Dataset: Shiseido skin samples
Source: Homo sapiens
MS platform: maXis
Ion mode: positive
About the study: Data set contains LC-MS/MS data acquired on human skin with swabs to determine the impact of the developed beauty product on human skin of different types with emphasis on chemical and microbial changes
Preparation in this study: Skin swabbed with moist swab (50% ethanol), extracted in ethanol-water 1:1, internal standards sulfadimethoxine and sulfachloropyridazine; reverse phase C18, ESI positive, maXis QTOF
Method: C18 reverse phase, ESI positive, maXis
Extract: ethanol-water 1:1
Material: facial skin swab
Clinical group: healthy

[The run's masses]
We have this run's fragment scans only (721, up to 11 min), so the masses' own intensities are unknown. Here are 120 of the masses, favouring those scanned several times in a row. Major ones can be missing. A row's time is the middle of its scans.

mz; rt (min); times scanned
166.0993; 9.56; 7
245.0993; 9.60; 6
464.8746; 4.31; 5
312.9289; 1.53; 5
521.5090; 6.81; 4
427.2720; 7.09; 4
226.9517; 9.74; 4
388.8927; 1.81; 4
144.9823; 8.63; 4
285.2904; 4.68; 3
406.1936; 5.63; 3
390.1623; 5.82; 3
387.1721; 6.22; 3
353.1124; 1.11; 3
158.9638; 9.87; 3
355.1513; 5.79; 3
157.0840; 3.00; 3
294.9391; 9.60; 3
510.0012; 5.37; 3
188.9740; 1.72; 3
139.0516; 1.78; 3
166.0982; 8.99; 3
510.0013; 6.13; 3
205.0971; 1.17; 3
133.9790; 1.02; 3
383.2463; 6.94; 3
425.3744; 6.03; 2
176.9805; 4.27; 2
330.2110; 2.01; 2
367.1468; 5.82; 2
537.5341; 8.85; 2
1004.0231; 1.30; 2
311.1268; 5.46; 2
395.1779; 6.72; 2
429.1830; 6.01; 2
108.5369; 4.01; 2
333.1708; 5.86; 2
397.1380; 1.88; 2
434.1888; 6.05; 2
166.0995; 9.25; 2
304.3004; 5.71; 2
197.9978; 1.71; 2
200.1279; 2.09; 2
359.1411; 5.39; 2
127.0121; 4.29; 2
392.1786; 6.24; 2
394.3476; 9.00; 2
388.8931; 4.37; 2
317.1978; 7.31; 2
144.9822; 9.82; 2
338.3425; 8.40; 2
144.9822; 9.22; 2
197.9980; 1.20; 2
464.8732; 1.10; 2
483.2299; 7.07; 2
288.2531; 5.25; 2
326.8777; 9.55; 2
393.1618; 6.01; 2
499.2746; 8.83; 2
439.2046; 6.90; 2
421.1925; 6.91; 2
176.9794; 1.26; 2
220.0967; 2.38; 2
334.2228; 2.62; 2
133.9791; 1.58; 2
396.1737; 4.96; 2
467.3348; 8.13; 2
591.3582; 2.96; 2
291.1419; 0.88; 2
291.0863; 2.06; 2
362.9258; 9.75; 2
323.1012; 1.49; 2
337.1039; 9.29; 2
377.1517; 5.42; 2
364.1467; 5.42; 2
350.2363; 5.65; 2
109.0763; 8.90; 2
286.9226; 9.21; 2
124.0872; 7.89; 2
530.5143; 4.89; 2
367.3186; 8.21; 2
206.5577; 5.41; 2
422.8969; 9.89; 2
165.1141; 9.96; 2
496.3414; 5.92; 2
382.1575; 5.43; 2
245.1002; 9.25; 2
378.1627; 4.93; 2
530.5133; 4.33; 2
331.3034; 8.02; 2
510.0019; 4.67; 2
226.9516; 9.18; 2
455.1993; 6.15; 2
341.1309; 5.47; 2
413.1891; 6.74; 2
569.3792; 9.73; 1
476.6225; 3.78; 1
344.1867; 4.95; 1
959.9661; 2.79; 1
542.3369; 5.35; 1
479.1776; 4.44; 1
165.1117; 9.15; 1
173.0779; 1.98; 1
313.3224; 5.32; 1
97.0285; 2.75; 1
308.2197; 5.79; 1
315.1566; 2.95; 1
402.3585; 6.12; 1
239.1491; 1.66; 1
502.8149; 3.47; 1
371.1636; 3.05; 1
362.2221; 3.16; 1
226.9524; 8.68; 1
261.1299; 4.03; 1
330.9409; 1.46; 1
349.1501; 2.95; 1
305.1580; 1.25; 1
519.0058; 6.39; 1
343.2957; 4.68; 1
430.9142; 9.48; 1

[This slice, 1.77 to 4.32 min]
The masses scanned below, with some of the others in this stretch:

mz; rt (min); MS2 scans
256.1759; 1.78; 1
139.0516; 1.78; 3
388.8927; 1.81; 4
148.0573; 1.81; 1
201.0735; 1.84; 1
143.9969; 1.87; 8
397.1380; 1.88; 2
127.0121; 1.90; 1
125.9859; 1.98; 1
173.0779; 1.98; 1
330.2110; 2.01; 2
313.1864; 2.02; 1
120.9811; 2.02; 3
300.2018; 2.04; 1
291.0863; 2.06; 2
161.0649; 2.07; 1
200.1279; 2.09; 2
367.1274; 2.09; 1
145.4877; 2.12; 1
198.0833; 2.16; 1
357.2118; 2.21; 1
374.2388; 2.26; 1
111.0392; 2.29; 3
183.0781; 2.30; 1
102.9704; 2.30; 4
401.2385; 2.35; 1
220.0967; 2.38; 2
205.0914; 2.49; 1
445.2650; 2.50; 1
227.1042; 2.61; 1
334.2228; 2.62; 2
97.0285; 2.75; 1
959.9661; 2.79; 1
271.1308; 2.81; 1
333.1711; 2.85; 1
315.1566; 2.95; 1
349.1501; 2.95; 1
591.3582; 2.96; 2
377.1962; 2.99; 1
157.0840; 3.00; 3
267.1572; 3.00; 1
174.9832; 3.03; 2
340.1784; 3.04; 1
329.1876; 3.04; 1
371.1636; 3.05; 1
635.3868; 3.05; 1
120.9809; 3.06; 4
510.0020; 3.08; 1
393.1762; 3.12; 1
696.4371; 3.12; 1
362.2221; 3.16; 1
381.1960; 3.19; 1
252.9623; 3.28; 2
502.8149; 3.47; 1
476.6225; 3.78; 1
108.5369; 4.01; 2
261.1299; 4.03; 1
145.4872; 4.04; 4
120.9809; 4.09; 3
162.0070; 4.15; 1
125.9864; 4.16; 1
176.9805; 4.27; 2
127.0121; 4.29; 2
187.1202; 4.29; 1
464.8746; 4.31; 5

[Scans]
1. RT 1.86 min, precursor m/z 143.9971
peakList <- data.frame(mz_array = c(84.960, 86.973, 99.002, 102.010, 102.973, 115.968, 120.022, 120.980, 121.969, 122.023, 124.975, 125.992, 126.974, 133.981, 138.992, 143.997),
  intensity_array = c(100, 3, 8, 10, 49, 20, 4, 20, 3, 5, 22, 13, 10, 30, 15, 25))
Likely inorganic or metal-containing ion. (p = 0.80)

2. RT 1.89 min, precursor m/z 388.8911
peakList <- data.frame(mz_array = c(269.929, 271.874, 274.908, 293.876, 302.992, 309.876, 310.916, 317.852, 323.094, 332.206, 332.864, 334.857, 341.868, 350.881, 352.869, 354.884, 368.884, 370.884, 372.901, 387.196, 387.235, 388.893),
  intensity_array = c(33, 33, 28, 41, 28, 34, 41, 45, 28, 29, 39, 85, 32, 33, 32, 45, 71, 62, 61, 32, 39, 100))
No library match. No confident formula. Mass differences fit HF to 368.884, 2 H2O to 352.869, 3 H2O to 334.857.

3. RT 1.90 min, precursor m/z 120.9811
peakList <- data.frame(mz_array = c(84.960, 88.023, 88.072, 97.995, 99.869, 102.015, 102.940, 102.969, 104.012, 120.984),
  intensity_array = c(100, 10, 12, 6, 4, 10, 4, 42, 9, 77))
Likely inorganic or metal-containing ion. This scan alone may not settle the call. (p = 0.67)

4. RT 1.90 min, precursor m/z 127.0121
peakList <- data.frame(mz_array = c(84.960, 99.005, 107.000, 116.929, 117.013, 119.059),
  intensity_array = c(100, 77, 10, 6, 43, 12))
Likely inorganic or metal-containing ion. This scan alone may not settle the call. (p = 0.71)

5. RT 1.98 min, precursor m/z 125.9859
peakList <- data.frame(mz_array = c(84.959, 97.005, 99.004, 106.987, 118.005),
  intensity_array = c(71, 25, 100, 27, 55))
Best ion formula, uncertain: C3H6Cl2N+. Another ion of the same compound would help confirm this. Some main peaks are unassigned, so the spectrum may be mixed.

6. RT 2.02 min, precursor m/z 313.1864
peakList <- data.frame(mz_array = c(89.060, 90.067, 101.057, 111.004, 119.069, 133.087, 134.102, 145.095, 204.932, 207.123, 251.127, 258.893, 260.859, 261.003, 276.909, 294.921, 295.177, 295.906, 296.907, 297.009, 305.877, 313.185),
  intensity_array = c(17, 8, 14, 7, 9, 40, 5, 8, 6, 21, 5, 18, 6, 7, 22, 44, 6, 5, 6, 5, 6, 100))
Best ion formula, uncertain: C13H29O8+.

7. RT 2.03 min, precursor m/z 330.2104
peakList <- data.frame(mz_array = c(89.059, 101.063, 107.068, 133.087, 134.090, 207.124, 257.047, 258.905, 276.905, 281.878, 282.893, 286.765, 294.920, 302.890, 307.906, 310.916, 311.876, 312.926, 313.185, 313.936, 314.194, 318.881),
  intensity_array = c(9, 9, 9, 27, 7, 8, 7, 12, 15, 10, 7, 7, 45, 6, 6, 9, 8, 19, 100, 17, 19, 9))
Best ion formula, uncertain: C13H32NO8+. Another ion of the same compound would help confirm this.

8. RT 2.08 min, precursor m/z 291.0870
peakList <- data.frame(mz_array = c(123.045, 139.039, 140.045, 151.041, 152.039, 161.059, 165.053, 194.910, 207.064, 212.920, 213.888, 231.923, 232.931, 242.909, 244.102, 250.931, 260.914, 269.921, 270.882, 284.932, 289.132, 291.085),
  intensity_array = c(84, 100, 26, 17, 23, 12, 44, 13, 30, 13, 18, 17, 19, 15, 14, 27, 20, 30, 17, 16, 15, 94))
C15H15O6+; most likely C15H14O6 as [M+H]+. No structure assigned.

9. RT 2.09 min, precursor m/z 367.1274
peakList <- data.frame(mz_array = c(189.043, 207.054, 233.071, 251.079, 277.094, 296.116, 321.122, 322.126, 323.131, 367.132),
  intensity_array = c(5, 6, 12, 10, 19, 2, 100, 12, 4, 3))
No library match. Candidate ion formulas, none certain: C18H20N2NaO5+, score 0.20. Mass differences fit CH2O2 to 321.122.

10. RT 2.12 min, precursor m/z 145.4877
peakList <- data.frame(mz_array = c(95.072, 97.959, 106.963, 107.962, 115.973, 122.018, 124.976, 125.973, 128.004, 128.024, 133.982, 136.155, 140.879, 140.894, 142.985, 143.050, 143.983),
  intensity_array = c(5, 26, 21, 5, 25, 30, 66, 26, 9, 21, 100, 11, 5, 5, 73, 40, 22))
Likely inorganic or metal-containing ion. (p = 0.80)

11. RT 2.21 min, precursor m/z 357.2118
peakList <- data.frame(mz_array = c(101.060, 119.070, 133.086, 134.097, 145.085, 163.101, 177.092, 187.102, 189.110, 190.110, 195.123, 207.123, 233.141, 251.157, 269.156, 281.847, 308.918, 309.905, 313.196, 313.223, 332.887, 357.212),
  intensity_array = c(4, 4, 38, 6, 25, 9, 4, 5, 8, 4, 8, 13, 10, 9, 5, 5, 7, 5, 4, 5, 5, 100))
C15H33O9+; most likely C15H32O9 as [M+H]+. No structure assigned. This scan alone may not settle the call. (p = 0.72).
Chance of each structure for C15H32O9 [M+H]+: OCCOCCOCC(COCCOCCO)OCCOCCO 0.16 | 1,3-bis[2-[2-(2-hydroxyethoxy)ethoxy]ethoxy]propan-2-ol, OCCOCCOCCOCC(O)COCCOCCOCCO 0.12 | OCCOCCOCC(COCCO)(COCCO)COCCO 0.07 | OCCOCCOCCOCCOCCOCCOCC(O)CO 0.03 | COC(O)COCCOCCOCCOCCOCCOCCO 0.03 | none of these 0.59
Annotated peaks: m/z 101.060 C5H9O2+ | m/z 119.070 C5H11O3+ | m/z 133.086 C6H13O3+ | m/z 145.085 C7H13O3+ | m/z 177.092 C11H13O2+ | m/z 189.110 C9H17O4+ | m/z 195.123 C8H19O5+ | m/z 207.123 C9H19O5+ | m/z 357.212 C15H33O9+ (precursor)

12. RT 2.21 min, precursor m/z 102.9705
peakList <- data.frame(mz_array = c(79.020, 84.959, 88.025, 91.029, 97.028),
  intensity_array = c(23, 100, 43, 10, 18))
Likely inorganic or metal-containing ion. This scan alone may not settle the call. (p = 0.76)

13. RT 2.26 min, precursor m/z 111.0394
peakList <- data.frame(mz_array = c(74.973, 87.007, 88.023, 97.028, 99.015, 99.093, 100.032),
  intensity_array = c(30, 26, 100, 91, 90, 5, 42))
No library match. No confident formula.

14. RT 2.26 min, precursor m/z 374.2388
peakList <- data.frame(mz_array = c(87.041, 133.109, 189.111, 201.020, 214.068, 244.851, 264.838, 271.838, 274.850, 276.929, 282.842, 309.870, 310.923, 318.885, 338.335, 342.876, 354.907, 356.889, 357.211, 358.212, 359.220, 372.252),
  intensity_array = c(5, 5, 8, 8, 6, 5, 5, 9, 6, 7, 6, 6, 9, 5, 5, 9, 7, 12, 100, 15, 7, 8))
Elutes with scan 11, and together they fit one molecule, C15H32O9, as [M+H]+ there and [M+NH4]+ here. So this ion is probably C15H36NO9+.
Chance of each structure for C15H32O9 [M+NH4]+: OCCOCCOCCOCCOCC(O)COCCOCCO (in silico) 0.05 | 1,3-bis[2-[2-(2-hydroxyethoxy)ethoxy]ethoxy]propan-2-ol, OCCOCCOCCOCC(O)COCCOCCOCCO 0.05 | OCCOCCOCCOCCOCCOCC(O)COCCO (in silico) 0.03 | none of these 0.87
Annotated peaks: m/z 189.111 C9H17O4+ | m/z 357.211 C15H33O9+ loss of NH3

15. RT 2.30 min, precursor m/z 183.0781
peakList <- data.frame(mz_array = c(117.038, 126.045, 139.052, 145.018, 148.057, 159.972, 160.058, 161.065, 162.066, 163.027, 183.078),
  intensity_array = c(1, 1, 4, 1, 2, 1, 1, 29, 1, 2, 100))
Likely inorganic or metal-containing ion. This scan alone may not settle the call. (p = 0.76)

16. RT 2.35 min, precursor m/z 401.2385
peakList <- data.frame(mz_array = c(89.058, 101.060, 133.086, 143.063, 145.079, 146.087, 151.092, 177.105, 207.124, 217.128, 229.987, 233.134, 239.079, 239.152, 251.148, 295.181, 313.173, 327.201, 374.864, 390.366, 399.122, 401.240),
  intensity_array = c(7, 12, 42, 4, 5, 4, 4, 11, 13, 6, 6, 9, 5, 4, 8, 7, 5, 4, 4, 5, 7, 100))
C17H37O10+; most likely C17H36O10 as [M+H]+. No structure assigned. This scan alone may not settle the call. (p = 0.91).
Annotated peaks: m/z 89.058 C4H9O2+ | m/z 101.060 C5H9O2+ | m/z 133.086 C6H13O3+ | m/z 207.124 C9H19O5+ | m/z 239.152 C10H23O6+ | m/z 251.148 C11H23O6+ | m/z 327.201 C14H31O8+ loss of C3H6O2 | m/z 401.240 C17H37O10+ (precursor)

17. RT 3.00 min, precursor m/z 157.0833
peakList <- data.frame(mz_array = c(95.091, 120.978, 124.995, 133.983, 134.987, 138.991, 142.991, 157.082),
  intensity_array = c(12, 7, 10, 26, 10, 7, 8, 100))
Likely inorganic or metal-containing ion. This scan alone may not settle the call. (p = 0.61)

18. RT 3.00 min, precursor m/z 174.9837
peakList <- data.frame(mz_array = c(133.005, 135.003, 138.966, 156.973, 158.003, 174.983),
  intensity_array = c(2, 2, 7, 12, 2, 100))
Likely inorganic or metal-containing ion. This scan alone may not settle the call. (p = 0.78)

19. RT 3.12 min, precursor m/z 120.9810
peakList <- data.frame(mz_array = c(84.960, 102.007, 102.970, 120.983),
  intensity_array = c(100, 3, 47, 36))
Likely inorganic or metal-containing ion. This scan alone may not settle the call. (p = 0.78)

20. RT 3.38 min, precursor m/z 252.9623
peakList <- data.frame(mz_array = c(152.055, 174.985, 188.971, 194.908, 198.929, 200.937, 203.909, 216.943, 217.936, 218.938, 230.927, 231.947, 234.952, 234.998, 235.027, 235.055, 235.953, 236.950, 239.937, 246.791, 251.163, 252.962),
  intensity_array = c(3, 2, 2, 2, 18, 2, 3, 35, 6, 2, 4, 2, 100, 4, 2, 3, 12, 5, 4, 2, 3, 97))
Likely inorganic or metal-containing ion. (p = 0.80)

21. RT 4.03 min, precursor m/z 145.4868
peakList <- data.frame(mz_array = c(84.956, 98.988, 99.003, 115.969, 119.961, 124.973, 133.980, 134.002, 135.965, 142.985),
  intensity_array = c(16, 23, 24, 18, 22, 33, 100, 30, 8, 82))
Likely inorganic or metal-containing ion. (p = 0.80)

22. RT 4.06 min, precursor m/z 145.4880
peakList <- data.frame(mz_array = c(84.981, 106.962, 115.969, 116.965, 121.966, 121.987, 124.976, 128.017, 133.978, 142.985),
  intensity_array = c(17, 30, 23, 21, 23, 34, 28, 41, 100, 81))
Likely inorganic or metal-containing ion. (p = 0.80)

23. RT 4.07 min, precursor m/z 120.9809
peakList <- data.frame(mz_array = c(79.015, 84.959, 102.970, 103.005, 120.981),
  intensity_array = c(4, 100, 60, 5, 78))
Likely inorganic or metal-containing ion. This scan alone may not settle the call. (p = 0.77)

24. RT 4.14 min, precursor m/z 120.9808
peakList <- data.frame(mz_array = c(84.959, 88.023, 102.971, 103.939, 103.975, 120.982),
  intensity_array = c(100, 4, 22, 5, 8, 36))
Likely calcium adduct ion: CaCH5O4+. This scan alone may not settle the call. (p = 0.78)

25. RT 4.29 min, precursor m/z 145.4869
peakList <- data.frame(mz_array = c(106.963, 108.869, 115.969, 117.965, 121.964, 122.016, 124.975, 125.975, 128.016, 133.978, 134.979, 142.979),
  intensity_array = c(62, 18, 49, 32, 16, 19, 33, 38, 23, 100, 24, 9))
Likely inorganic or metal-containing ion. (p = 0.80)

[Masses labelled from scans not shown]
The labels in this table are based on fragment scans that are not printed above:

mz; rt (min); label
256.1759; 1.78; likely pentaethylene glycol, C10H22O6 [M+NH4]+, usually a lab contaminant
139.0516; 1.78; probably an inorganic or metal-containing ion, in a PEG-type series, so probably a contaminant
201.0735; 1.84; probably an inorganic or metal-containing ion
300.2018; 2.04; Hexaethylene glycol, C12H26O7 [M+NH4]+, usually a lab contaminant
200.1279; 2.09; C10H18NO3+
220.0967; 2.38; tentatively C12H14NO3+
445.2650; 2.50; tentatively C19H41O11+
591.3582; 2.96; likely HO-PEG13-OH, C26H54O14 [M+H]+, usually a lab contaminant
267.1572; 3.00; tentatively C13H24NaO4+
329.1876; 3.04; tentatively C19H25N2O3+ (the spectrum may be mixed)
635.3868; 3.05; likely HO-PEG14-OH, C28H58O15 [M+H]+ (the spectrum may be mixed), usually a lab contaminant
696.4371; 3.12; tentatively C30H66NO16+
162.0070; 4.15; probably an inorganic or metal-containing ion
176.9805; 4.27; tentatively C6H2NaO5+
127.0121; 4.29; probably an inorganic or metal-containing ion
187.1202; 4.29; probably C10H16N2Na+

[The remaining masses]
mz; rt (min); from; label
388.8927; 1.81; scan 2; unassigned
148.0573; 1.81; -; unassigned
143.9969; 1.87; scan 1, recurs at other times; probably an inorganic or metal-containing ion (perhaps background, or a peak's tail)
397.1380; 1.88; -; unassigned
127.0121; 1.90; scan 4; probably an inorganic or metal-containing ion
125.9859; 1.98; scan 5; tentatively C3H6Cl2N+ (the spectrum may be mixed)
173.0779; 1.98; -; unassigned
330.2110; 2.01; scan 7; tentatively C13H32NO8+
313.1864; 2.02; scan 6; tentatively C13H29O8+
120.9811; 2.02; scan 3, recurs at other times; probably an inorganic or metal-containing ion (perhaps background, or a peak's tail)
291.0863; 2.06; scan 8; probably C15H14O6 [M+H]+
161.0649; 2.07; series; probably an ethoxylated polymer, in a series with steps of C2H4O
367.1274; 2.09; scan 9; unassigned
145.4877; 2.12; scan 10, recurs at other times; probably an inorganic or metal-containing ion (perhaps background, or a peak's tail)
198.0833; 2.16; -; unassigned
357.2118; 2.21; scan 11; probably C15H32O9 [M+H]+
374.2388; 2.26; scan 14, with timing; probably [M+NH4]+ of the molecule that gives 357.2118 (C15H32O9)
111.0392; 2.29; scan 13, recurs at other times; unassigned (perhaps background, or a peak's tail)
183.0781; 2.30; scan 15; probably an inorganic or metal-containing ion, in a PEG-type series, so probably a contaminant
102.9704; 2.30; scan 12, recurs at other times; probably an inorganic or metal-containing ion (perhaps background, or a peak's tail)
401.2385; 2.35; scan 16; probably C17H36O10 [M+H]+
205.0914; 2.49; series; probably an ethoxylated polymer, in a series with steps of C2H4O
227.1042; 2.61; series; probably an ethoxylated polymer, in a series with steps of C2H4O
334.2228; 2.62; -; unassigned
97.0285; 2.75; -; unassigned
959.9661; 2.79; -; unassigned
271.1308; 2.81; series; probably an ethoxylated polymer, in a series with steps of C2H4O
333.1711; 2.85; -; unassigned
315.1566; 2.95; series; probably an ethoxylated polymer, in a series with steps of C2H4O
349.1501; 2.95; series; probably an ethoxylated polymer, in a series with steps of C2H4O
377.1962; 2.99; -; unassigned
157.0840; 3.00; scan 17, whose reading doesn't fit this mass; unassigned
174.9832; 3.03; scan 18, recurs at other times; probably an inorganic or metal-containing ion (perhaps background, or a peak's tail)
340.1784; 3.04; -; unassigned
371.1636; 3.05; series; probably an ethoxylated polymer, in a series with steps of C2H4O
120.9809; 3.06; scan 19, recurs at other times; probably an inorganic or metal-containing ion (perhaps background, or a peak's tail)
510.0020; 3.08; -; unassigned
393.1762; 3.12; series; probably an ethoxylated polymer, in a series with steps of C2H4O
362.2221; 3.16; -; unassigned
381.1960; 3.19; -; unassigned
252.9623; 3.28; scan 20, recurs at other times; probably an inorganic or metal-containing ion (perhaps background, or a peak's tail)
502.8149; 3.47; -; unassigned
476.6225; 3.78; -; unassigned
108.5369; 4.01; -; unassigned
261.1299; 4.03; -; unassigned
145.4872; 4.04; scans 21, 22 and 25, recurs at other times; probably an inorganic or metal-containing ion (perhaps background, or a peak's tail)
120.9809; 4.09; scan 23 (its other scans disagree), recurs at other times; probably an inorganic or metal-containing ion (perhaps background, or a peak's tail)
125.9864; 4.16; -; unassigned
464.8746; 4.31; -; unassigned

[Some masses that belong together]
- At 2.21 min, 2 masses probably come from one molecule, C15H32O9: 357.2118 [M+H]+ and 374.2388 [M+NH4]+.